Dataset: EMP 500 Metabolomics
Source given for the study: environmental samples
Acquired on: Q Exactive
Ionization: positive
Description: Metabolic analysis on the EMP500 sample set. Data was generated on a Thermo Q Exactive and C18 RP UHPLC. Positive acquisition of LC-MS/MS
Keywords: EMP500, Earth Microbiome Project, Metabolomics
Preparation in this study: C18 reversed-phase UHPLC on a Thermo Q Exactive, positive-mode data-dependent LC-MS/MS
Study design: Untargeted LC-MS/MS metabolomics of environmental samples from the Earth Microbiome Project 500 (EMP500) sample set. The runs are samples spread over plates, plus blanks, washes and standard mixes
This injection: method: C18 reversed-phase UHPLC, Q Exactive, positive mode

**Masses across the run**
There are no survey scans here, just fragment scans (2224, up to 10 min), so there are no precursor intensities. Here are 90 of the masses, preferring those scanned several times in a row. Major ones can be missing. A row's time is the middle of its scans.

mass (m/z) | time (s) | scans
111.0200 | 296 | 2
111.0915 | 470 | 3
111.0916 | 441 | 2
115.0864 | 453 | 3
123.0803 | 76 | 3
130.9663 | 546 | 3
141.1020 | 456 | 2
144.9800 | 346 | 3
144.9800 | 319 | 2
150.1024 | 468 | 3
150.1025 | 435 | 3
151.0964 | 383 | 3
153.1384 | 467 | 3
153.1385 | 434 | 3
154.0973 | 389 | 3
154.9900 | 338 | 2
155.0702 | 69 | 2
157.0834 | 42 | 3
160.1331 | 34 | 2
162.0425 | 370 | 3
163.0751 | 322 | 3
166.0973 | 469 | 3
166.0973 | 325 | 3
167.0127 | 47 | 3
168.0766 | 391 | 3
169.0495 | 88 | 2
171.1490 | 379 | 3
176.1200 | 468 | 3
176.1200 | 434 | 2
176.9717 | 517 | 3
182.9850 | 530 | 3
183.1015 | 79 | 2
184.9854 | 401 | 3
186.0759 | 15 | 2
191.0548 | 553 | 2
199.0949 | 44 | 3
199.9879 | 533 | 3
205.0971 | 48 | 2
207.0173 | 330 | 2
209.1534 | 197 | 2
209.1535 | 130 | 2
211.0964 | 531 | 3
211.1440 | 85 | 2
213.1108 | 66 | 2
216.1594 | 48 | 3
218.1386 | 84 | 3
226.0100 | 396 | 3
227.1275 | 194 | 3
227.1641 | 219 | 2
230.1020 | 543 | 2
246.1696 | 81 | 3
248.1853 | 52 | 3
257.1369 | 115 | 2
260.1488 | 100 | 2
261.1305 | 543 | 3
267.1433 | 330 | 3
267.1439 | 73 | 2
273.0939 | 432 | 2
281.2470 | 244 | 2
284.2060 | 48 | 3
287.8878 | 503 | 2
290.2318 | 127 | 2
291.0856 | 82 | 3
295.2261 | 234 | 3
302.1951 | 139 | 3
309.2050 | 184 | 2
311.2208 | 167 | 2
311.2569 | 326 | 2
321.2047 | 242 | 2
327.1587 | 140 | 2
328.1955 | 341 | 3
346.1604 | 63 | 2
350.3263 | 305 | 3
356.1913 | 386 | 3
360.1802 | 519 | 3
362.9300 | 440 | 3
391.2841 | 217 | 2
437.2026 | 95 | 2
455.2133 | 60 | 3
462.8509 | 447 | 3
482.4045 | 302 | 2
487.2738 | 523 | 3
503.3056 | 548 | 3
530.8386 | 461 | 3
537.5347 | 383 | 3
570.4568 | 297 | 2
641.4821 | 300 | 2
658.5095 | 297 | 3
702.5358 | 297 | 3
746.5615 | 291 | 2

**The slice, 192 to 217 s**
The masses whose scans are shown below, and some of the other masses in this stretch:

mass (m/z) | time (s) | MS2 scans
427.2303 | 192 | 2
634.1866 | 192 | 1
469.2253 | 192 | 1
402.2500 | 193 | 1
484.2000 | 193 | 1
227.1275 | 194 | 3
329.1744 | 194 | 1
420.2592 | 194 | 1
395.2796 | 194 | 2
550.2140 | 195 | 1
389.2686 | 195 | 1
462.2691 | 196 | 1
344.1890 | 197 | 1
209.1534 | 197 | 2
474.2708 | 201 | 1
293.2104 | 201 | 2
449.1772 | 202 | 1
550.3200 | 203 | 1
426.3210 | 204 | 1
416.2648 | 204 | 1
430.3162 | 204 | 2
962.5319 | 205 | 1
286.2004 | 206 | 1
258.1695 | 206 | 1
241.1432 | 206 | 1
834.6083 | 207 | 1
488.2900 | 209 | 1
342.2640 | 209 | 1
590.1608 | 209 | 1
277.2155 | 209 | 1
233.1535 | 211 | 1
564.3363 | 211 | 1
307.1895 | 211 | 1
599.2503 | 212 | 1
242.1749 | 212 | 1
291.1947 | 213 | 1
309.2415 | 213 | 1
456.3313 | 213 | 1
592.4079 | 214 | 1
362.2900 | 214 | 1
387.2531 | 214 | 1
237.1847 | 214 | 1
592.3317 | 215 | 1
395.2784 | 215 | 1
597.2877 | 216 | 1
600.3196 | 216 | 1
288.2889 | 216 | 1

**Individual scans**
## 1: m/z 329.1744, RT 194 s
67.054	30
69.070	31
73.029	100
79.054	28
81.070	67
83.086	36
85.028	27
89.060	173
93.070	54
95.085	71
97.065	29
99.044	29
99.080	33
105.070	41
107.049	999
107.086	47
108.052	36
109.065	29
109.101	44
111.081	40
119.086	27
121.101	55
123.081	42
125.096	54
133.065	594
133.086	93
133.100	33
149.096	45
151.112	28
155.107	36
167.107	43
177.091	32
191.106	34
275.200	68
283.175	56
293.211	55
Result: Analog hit: 1,7-bis(4-hydroxyphenyl)heptan-3-one | O=C(CCCCc1ccc(O)cc1)CCc1ccc(O)cc1 | [M+H]+ | delta +30.0106 | +CH2O. That gives C20H24O4 ([M+H]+). The formula is firmer than the structure.
Peak assignments: 67.054 C5H7+; 69.070 C5H9+; 81.070 C6H9+; 83.086 C6H11+; 93.070 C7H9+; 95.085 C7H11+; 97.065 C6H9O+; 99.080 C6H11O+; 105.070 C8H9+; 107.049 C7H7O+; 107.086 C8H11+; 109.101 C8H13+; 111.081 C7H11O+; 119.086 C9H11+; 121.101 C9H13+; 123.081 C8H11O+; 125.096 C8H13O+; 133.065 C9H9O+; 133.100 C10H13+; 149.096 C10H13O+; 151.112 C10H15O+; 177.091 C11H13O2+

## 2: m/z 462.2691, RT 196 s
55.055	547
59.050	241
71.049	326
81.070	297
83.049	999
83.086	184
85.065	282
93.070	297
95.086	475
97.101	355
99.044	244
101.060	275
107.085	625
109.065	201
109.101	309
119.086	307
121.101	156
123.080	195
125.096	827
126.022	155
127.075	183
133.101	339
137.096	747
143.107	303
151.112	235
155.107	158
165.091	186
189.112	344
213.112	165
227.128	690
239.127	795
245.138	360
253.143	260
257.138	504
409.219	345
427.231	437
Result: C22H40NO9+; most likely C22H36O9 as [M+NH4]+. No structure assigned.
Peak assignments: 55.055 C4H7+; 59.050 C3H7O+; 71.049 C4H7O+; 81.070 C6H9+; 83.049 C5H7O+; 83.086 C6H11+; 85.065 C5H9O+; 93.070 C7H9+; 95.086 C7H11+; 97.101 C7H13+; 99.044 C5H7O2+; 101.060 C5H9O2+; 107.085 C8H11+; 109.065 C7H9O+; 109.101 C8H13+; 119.086 C9H11+; 121.101 C9H13+; 123.080 C8H11O+; 125.096 C8H13O+; 127.075 C7H11O2+; 133.101 C10H13+; 137.096 C9H13O+; 143.107 C8H15O2+; 151.112 C10H15O+; 155.107 C9H15O2+; 165.091 C10H13O2+; 189.112 C9H17O4+; 213.112 C11H17O4+; 227.128 C12H19O4+; 239.127 C13H19O4+; 245.138 C12H21O5+; 253.143 C14H21O4+; 257.138 C13H21O5+; 427.231 C22H35O8+

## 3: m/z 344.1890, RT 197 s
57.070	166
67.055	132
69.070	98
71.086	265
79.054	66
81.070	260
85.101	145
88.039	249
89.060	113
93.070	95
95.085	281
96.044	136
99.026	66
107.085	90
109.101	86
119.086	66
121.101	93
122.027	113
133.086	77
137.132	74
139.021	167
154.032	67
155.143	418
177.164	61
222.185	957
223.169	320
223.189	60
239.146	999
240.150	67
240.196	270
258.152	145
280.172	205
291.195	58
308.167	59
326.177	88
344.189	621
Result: C17H30NO4S+; most likely C17H29NO4S as [M+H]+. No structure assigned.
Peak assignments: 57.070 C4H9+; 67.055 C5H7+; 69.070 C5H9+; 71.086 C5H11+; 79.054 C6H7+; 81.070 C6H9+; 85.101 C6H13+; 88.039 C3H6NO2+; 93.070 C7H9+; 95.085 C7H11+; 96.044 C5H6NO+; 99.026 C5H7S+; 107.085 C8H11+; 109.101 C8H13+; 119.086 C9H11+; 121.101 C9H13+; 122.027 C3H8NO2S+; 137.132 C10H17+; 139.021 C7H7OS+; 154.032 C7H8NOS+; 155.143 C10H19O+; 177.164 C13H21+; 222.185 C14H24NO+; 223.169 C14H23O2+; 239.146 C14H23OS+; 240.196 C14H26NO2+; 258.152 C13H24NO2S+; 280.172 C16H26NOS+; 308.167 C17H26NO2S+; 326.177 C17H28NO3S+; 344.189 C17H30NO4S+ precursor

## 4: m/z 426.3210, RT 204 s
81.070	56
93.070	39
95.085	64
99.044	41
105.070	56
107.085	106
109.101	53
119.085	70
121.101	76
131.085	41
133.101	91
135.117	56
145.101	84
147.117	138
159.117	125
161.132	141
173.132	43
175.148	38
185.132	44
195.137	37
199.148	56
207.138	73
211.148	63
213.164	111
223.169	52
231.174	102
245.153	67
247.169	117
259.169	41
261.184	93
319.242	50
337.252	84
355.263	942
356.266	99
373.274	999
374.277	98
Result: Formula C24H40O5, ion [M+NH4]+. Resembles cholic acid (CC(CCC(=O)O)C1CCC2C3C(O)CC4CC(O)CCC4(C)C3CC(O)C12C) but not peak for peak; possibly an isomer.
Peak assignments: 81.070 C6H9+; 93.070 C7H9+; 95.085 C7H11+; 105.070 C8H9+; 107.085 C8H11+; 119.085 C9H11+; 121.101 C9H13+; 131.085 C10H11+; 133.101 C10H13+; 135.117 C10H15+; 145.101 C11H13+; 147.117 C11H15+; 159.117 C12H15+; 161.132 C12H17+; 173.132 C13H17+; 185.132 C14H17+; 199.148 C15H19+; 213.164 C16H21+; 337.252 C24H33O+; 355.263 C24H35O2+; 373.274 C24H37O3+

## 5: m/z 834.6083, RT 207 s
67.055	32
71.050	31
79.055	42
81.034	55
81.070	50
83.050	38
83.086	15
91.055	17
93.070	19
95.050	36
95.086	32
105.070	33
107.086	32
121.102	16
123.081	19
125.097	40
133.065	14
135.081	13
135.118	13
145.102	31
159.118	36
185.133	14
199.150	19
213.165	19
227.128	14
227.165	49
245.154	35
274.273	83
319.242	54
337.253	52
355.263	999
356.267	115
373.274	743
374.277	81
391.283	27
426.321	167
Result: Appears at about the same time as scan 4, and the two masses fit one molecule, C24H40O5, as [M+NH4]+ there and [2M+NH4]+ here. That would make the ion C48H84NO10+.
Peak assignments: 79.055 C6H7+; 81.034 C5H5O+; 81.070 C6H9+; 125.097 C8H13O+; 227.165 C13H23O3+; 274.273 C16H36NO2+; 319.242 C24H31+; 337.253 C24H33O+; 355.263 C24H35O2+; 373.274 C24H37O3+; 426.321 C24H44NO5+

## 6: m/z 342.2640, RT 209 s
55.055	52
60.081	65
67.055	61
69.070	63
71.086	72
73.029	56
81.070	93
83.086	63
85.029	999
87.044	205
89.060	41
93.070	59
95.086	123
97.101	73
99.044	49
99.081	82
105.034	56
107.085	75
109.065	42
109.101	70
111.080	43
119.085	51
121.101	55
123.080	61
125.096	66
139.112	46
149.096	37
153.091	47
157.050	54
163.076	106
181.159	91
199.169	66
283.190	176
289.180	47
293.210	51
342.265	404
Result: CAR 12:1, C19H35NO4, [M+H]+; acylcarnitine by its class-specific fragments.
Peak assignments: 55.055 C4H7+; 60.081 C3H10N+; 67.055 C5H7+; 69.070 C5H9+; 71.086 C5H11+; 73.029 C3H5O2+; 81.070 C6H9+; 83.086 C6H11+; 85.029 C4H5O2+; 87.044 C4H7O2+; 93.070 C7H9+; 95.086 C7H11+; 97.101 C7H13+; 99.044 C5H7O2+; 99.081 C6H11O+; 105.034 C7H5O+; 107.085 C8H11+; 109.065 C7H9O+; 109.101 C8H13+; 111.080 C7H11O+; 119.085 C9H11+; 121.101 C9H13+; 123.080 C8H11O+; 125.096 C8H13O+; 139.112 C9H15O+; 153.091 C9H13O2+; 157.050 C7H9O4+; 163.076 C10H11O2+; 181.159 C12H21O+; 199.169 C12H23O2+; 283.190 C16H27O4+; 293.210 C18H29O3+; 342.265 C19H36NO4+ precursor

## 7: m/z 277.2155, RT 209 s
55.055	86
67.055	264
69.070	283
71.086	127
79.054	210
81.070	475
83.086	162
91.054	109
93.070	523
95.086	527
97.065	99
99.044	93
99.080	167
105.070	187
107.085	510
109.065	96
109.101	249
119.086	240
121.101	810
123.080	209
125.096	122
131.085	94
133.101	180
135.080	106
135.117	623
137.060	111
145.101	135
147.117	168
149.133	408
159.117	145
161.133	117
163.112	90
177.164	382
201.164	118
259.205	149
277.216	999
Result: Ion formula C18H29O2+; adduct and structure open.
Peak assignments: 55.055 C4H7+; 67.055 C5H7+; 69.070 C5H9+; 71.086 C5H11+; 79.054 C6H7+; 81.070 C6H9+; 83.086 C6H11+; 91.054 C7H7+; 93.070 C7H9+; 95.086 C7H11+; 97.065 C6H9O+; 99.044 C5H7O2+; 99.080 C6H11O+; 105.070 C8H9+; 107.085 C8H11+; 109.065 C7H9O+; 109.101 C8H13+; 119.086 C9H11+; 121.101 C9H13+; 123.080 C8H11O+; 125.096 C8H13O+; 131.085 C10H11+; 133.101 C10H13+; 135.080 C9H11O+; 135.117 C10H15+; 137.060 C8H9O2+; 145.101 C11H13+; 147.117 C11H15+; 149.133 C11H17+; 159.117 C12H15+; 161.133 C12H17+; 163.112 C11H15O+; 177.164 C13H21+; 201.164 C15H21+; 259.205 C18H27O+; 277.216 C18H29O2+ precursor

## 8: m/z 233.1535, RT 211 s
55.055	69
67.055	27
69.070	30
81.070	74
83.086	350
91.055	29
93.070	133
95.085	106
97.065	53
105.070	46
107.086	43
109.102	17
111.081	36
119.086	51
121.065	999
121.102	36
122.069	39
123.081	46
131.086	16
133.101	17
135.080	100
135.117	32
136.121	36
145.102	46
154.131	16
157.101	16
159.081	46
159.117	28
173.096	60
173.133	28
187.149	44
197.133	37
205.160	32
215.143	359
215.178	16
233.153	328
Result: Ion formula C15H21O2+; adduct and structure open.
Peak assignments: 55.055 C4H7+; 81.070 C6H9+; 83.086 C6H11+; 93.070 C7H9+; 95.085 C7H11+; 97.065 C6H9O+; 105.070 C8H9+; 107.086 C8H11+; 119.086 C9H11+; 121.065 C8H9O+; 123.081 C8H11O+; 135.080 C9H11O+; 145.102 C11H13+; 159.081 C11H11O+; 173.096 C12H13O+; 187.149 C14H19+; 215.143 C15H19O+; 233.153 C15H21O2+ precursor

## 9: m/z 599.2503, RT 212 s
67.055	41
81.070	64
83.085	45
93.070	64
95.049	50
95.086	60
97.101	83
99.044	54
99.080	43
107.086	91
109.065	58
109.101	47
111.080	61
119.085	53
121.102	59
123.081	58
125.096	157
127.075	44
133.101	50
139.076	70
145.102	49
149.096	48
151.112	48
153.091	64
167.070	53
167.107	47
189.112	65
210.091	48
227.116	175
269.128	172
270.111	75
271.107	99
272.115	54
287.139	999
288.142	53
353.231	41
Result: Ion formula probably C33H35N4O7+.
Ranked candidates for C33H34N4O7 [M+H]+: C=CC1=C(C)C(=Cc2[nH]c(C(=O)c3[nH]c(C=C4NC(=O)C(C)=C4C=C)c(C)c3CCC(=O)O)c(CCC(=O)O)c2C)NC1=O (0.32); none of these (0.68)
Peak assignments: 67.055 C5H7+; 81.070 C6H9+; 83.085 C6H11+; 93.070 C7H9+; 95.049 C6H7O+; 95.086 C7H11+; 97.101 C7H13+; 99.044 C5H7O2+; 99.080 C6H11O+; 107.086 C8H11+; 109.065 C7H9O+; 109.101 C8H13+; 111.080 C7H11O+; 119.085 C9H11+; 121.102 C9H13+; 123.081 C8H11O+; 125.096 C8H13O+; 127.075 C7H11O2+; 133.101 C10H13+; 139.076 C8H11O2+; 145.102 C11H13+; 149.096 C10H13O+; 151.112 C10H15O+; 153.091 C9H13O2+; 167.070 C9H11O3+; 167.107 C10H15O2+; 210.091 C14H12NO+; 227.116 C11H17NO4+•; 269.128 C16H17N2O2+; 271.107 C15H15N2O3+; 287.139 C16H19N2O3+

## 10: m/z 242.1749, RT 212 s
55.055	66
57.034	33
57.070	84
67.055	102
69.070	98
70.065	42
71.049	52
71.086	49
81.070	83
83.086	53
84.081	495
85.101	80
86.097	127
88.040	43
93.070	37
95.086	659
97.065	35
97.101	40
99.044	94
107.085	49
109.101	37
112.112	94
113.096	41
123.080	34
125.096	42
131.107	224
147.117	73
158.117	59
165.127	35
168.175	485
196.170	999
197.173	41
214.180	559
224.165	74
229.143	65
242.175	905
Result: Ion formula C13H24NO3+; adduct and structure open.
Peak assignments: 55.055 C4H7+; 57.070 C4H9+; 67.055 C5H7+; 69.070 C5H9+; 70.065 C4H8N+; 71.049 C4H7O+; 71.086 C5H11+; 81.070 C6H9+; 83.086 C6H11+; 84.081 C5H10N+; 85.101 C6H13+; 86.097 C5H12N+; 88.040 C3H6NO2+; 95.086 C7H11+; 99.044 C5H7O2+; 107.085 C8H11+; 112.112 C7H14N+; 113.096 C7H13O+; 125.096 C8H13O+; 131.107 C7H15O2+; 147.117 C11H15+; 158.117 C8H16NO2+; 168.175 C11H22N+; 196.170 C12H22NO+; 214.180 C12H24NO2+; 224.165 C13H22NO2+; 242.175 C13H24NO3+ precursor

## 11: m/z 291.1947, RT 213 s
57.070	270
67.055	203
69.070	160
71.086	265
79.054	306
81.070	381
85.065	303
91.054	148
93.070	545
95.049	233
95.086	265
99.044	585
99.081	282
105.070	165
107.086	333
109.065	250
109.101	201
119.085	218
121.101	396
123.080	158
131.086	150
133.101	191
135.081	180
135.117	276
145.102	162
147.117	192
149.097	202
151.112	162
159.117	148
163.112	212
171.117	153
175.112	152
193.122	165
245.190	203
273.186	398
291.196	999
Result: Ion formula C18H27O3+; adduct and structure open. May be an in-source fragment.
Peak assignments: 57.070 C4H9+; 67.055 C5H7+; 69.070 C5H9+; 71.086 C5H11+; 79.054 C6H7+; 81.070 C6H9+; 85.065 C5H9O+; 91.054 C7H7+; 93.070 C7H9+; 95.049 C6H7O+; 95.086 C7H11+; 99.044 C5H7O2+; 99.081 C6H11O+; 105.070 C8H9+; 107.086 C8H11+; 109.065 C7H9O+; 109.101 C8H13+; 119.085 C9H11+; 121.101 C9H13+; 123.080 C8H11O+; 131.086 C10H11+; 133.101 C10H13+; 135.081 C9H11O+; 135.117 C10H15+; 145.102 C11H13+; 147.117 C11H15+; 149.097 C10H13O+; 151.112 C10H15O+; 159.117 C12H15+; 163.112 C11H15O+; 171.117 C13H15+; 175.112 C12H15O+; 193.122 C12H17O2+; 245.190 C17H25O+; 291.196 C18H27O3+ precursor

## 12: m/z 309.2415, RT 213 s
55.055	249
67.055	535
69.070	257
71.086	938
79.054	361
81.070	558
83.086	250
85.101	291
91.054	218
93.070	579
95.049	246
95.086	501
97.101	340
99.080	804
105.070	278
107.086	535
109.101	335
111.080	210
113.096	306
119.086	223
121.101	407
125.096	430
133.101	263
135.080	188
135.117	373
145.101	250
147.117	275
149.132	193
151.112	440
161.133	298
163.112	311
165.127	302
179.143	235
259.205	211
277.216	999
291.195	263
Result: Ion formula C19H33O3+; adduct and structure open. Likely class: Fatty Acyls.
Peak assignments: 55.055 C4H7+; 67.055 C5H7+; 69.070 C5H9+; 71.086 C5H11+; 79.054 C6H7+; 81.070 C6H9+; 83.086 C6H11+; 85.101 C6H13+; 91.054 C7H7+; 93.070 C7H9+; 95.049 C6H7O+; 95.086 C7H11+; 97.101 C7H13+; 99.080 C6H11O+; 105.070 C8H9+; 107.086 C8H11+; 109.101 C8H13+; 111.080 C7H11O+; 113.096 C7H13O+; 119.086 C9H11+; 121.101 C9H13+; 125.096 C8H13O+; 133.101 C10H13+; 135.080 C9H11O+; 135.117 C10H15+; 145.101 C11H13+; 147.117 C11H15+; 149.132 C11H17+; 151.112 C10H15O+; 161.133 C12H17+; 163.112 C11H15O+; 165.127 C11H17O+; 179.143 C12H19O+; 259.205 C18H27O+; 277.216 C18H29O2+

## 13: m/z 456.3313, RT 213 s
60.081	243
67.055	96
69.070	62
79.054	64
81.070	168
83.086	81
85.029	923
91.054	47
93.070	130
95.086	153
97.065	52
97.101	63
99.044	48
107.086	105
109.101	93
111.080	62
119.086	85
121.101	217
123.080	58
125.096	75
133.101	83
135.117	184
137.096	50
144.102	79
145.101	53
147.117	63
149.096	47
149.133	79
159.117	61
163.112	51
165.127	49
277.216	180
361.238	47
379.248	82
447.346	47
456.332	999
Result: [M+H]+ of CAR 18:2;O2, C25H45NO6 (rule-based lipid annotation).
Peak assignments: 60.081 C3H10N+; 67.055 C5H7+; 69.070 C5H9+; 79.054 C6H7+; 81.070 C6H9+; 83.086 C6H11+; 85.029 C4H5O2+; 91.054 C7H7+; 93.070 C7H9+; 95.086 C7H11+; 97.065 C6H9O+; 97.101 C7H13+; 99.044 C5H7O2+; 107.086 C8H11+; 109.101 C8H13+; 111.080 C7H11O+; 119.086 C9H11+; 121.101 C9H13+; 123.080 C8H11O+; 125.096 C8H13O+; 133.101 C10H13+; 135.117 C10H15+; 137.096 C9H13O+; 144.102 C7H14NO2+; 145.101 C11H13+; 147.117 C11H15+; 149.096 C10H13O+; 149.133 C11H17+; 159.117 C12H15+; 163.112 C11H15O+; 165.127 C11H17O+; 277.216 C18H29O2+; 361.238 C22H33O4+; 379.248 C22H35O5+; 456.332 C25H46NO6+ precursor

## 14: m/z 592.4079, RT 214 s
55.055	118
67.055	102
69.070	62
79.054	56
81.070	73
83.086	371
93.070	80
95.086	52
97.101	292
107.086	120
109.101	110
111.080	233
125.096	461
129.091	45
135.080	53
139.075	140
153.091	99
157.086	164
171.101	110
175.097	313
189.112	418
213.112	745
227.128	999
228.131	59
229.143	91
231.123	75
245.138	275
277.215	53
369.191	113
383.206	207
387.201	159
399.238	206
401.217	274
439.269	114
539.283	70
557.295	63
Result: By mass alone: 171.101 C9H15O3+, 157.086 C8H13O3+, 135.080 C9H11O+, 125.096 C8H13O+, 111.080 C7H11O+, 109.101 C8H13+, 107.086 C8H11+, 97.101 C7H13+, 95.086 C7H11+, 93.070 C7H9+, 83.086 C6H11+, 81.070 C6H9+, 79.054 C6H7+, 69.070 C5H9+, 67.055 C5H7+, 55.055 C4H7+. No confident formula. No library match.

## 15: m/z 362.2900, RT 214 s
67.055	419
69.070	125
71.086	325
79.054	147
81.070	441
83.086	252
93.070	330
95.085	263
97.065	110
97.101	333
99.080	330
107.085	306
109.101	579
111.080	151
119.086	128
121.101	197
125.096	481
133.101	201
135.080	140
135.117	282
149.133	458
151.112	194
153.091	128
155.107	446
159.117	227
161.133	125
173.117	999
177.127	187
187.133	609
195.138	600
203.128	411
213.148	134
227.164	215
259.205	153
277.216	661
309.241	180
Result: C19H40NO5+; most likely C19H36O5 as [M+NH4]+. No structure assigned. Likely class: Fatty Acyls.
Peak assignments: 67.055 C5H7+; 69.070 C5H9+; 71.086 C5H11+; 79.054 C6H7+; 81.070 C6H9+; 83.086 C6H11+; 93.070 C7H9+; 95.085 C7H11+; 97.065 C6H9O+; 97.101 C7H13+; 99.080 C6H11O+; 107.085 C8H11+; 109.101 C8H13+; 111.080 C7H11O+; 119.086 C9H11+; 121.101 C9H13+; 125.096 C8H13O+; 133.101 C10H13+; 135.080 C9H11O+; 135.117 C10H15+; 149.133 C11H17+; 151.112 C10H15O+; 153.091 C9H13O2+; 155.107 C9H15O2+; 159.117 C12H15+; 161.133 C12H17+; 173.117 C9H17O3+; 177.127 C12H17O+; 187.133 C10H19O3+; 195.138 C12H19O2+; 203.128 C10H19O4+; 259.205 C18H27O+; 277.216 C18H29O2+; 309.241 C19H33O3+

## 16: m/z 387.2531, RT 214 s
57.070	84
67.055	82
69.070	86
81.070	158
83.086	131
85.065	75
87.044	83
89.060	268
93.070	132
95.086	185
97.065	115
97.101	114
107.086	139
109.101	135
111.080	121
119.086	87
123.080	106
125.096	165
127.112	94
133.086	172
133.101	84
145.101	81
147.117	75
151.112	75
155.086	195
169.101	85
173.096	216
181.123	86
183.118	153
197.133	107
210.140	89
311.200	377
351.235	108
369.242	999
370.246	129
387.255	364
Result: Ion formula C24H35O4+; adduct and structure open. Likely class: Steroids and steroid derivatives.
Ranked candidates: 12alpha-hydroxy-3-oxochola-4,6-dien-24-oate, CC(CCC(=O)O)C1CCC2C3C=CC4=CC(=O)CCC4(C)C3CC(O)C12C as [M+H]+ (0.30); 7alpha,12alpha-dihydroxy-3-oxochol-4-en-24-oate, CC(CCC(=O)O)C1CCC2C3C(O)CC4=CC(=O)CCC4(C)C3CC(O)C12C as [M+H-H2O]+ (0.05); none of these (0.65)
Peak assignments: 57.070 C4H9+; 67.055 C5H7+; 69.070 C5H9+; 81.070 C6H9+; 83.086 C6H11+; 85.065 C5H9O+; 87.044 C4H7O2+; 93.070 C7H9+; 95.086 C7H11+; 97.065 C6H9O+; 97.101 C7H13+; 107.086 C8H11+; 109.101 C8H13+; 111.080 C7H11O+; 119.086 C9H11+; 123.080 C8H11O+; 125.096 C8H13O+; 127.112 C8H15O+; 133.101 C10H13+; 145.101 C11H13+; 147.117 C11H15+; 151.112 C10H15O+; 155.086 C12H11+; 169.101 C13H13+; 173.096 C12H13O+; 181.123 C11H17O2+; 183.118 C14H15+; 311.200 C21H27O2+; 369.242 C24H33O3+; 387.255 C24H35O4+ precursor

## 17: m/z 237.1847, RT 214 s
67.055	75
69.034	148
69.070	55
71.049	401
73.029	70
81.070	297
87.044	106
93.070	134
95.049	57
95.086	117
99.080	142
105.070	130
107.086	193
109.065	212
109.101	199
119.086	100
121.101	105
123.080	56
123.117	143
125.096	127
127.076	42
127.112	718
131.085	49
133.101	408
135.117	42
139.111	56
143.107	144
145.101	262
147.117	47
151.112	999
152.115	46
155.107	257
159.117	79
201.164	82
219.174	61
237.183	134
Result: Ion formula C15H25O2+; adduct and structure open.
Peak assignments: 67.055 C5H7+; 69.034 C4H5O+; 69.070 C5H9+; 71.049 C4H7O+; 73.029 C3H5O2+; 81.070 C6H9+; 87.044 C4H7O2+; 93.070 C7H9+; 95.049 C6H7O+; 95.086 C7H11+; 99.080 C6H11O+; 105.070 C8H9+; 107.086 C8H11+; 109.065 C7H9O+; 109.101 C8H13+; 119.086 C9H11+; 121.101 C9H13+; 123.080 C8H11O+; 123.117 C9H15+; 125.096 C8H13O+; 127.076 C7H11O2+; 127.112 C8H15O+; 133.101 C10H13+; 135.117 C10H15+; 139.111 C9H15O+; 143.107 C8H15O2+; 147.117 C11H15+; 151.112 C10H15O+; 155.107 C9H15O2+; 159.117 C12H15+; 201.164 C15H21+; 219.174 C15H23O+; 237.183 C15H25O2+ precursor

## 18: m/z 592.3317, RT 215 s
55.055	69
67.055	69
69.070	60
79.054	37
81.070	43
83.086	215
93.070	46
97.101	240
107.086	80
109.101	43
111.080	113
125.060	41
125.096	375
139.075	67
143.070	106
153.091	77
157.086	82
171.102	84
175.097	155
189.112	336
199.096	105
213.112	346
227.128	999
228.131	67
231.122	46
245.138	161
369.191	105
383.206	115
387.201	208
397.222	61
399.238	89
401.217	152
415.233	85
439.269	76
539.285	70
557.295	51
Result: Ion formula probably C28H50NO12+.
Peak assignments: 55.055 C4H7+; 67.055 C5H7+; 69.070 C5H9+; 81.070 C6H9+; 83.086 C6H11+; 93.070 C7H9+; 97.101 C7H13+; 107.086 C8H11+; 109.101 C8H13+; 111.080 C7H11O+; 125.060 C7H9O2+; 125.096 C8H13O+; 139.075 C8H11O2+; 143.070 C7H11O3+; 153.091 C9H13O2+; 157.086 C8H13O3+; 171.102 C9H15O3+; 175.097 C8H15O4+; 189.112 C9H17O4+; 199.096 C10H15O4+; 213.112 C11H17O4+; 227.128 C12H19O4+; 231.122 C11H19O5+; 245.138 C12H21O5+; 369.191 C19H29O7+; 383.206 C20H31O7+; 387.201 C19H31O8+; 397.222 C21H33O7+; 399.238 C21H35O7+; 401.217 C20H33O8+; 415.233 C21H35O8+; 439.269 C24H39O7+; 539.285 C28H43O10+; 557.295 C28H45O11+

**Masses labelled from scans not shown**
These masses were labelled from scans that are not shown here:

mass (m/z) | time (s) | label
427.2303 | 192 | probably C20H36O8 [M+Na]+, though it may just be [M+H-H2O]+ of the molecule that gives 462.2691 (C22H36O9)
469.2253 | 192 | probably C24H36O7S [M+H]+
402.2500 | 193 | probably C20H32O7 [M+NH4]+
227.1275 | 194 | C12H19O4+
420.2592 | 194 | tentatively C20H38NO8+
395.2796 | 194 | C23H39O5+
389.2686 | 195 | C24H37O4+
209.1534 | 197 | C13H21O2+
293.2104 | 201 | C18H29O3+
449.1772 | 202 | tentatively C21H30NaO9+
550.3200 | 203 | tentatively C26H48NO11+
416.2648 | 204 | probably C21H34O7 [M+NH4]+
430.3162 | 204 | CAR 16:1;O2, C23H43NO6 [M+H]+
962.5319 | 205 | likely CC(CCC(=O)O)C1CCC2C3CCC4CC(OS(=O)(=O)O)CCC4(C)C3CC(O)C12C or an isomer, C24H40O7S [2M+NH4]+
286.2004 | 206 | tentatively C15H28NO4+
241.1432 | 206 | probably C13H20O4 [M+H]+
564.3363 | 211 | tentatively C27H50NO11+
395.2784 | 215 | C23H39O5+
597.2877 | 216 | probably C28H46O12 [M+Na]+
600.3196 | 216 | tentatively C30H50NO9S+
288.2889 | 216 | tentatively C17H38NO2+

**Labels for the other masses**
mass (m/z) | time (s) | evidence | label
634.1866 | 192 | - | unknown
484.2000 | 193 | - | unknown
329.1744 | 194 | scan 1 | probably C20H24O4 [M+H]+
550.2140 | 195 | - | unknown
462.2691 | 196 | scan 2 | probably C22H36O9 [M+NH4]+
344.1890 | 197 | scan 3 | probably C17H29NO4S [M+H]+
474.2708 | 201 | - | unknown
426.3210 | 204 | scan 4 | tentatively cholic acid or an isomer, C24H40O5 [M+NH4]+
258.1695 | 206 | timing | probably [M+NH4]+ of the molecule that gives 241.1432 (C13H20O4)
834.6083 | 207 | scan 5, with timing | probably [2M+NH4]+ of the molecule that gives 426.3210 (tentatively cholic acid or an isomer)
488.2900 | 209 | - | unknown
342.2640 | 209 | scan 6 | CAR 12:1, C19H35NO4 [M+H]+
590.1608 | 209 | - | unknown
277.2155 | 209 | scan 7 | C18H29O2+
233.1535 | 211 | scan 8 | C15H21O2+
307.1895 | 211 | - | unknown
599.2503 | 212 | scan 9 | tentatively C33H35N4O7+
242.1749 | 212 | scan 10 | C13H24NO3+
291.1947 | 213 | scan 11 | C18H27O3+
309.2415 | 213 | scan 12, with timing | probably [M+H-2H2O]+ of the molecule that gives 362.2900 (C19H36O5)
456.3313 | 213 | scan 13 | CAR 18:2;O2, C25H45NO6 [M+H]+
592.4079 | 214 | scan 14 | unknown
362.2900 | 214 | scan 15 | probably C19H36O5 [M+NH4]+
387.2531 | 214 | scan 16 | C24H35O4+
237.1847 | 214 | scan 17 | C15H25O2+
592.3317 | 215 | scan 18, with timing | probably [M+NH4]+ of the molecule that gives 597.2877 (C28H46O12)

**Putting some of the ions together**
- At 204 s, 2 masses probably come from one molecule, tentatively cholic acid or an isomer (C24H40O5): 426.3210 [M+NH4]+ and 834.6083 [2M+NH4]+.
- At 206 s, 2 masses probably come from one molecule, C13H20O4: 241.1432 [M+H]+ and 258.1695 [M+NH4]+.
- At 214 s, 2 masses probably come from one molecule, C19H36O5: 362.2900 [M+NH4]+ and 309.2415 [M+H-2H2O]+.
- At 216 s, 2 masses probably come from one molecule, C28H46O12: 597.2877 [M+Na]+ and 592.3317 [M+NH4]+.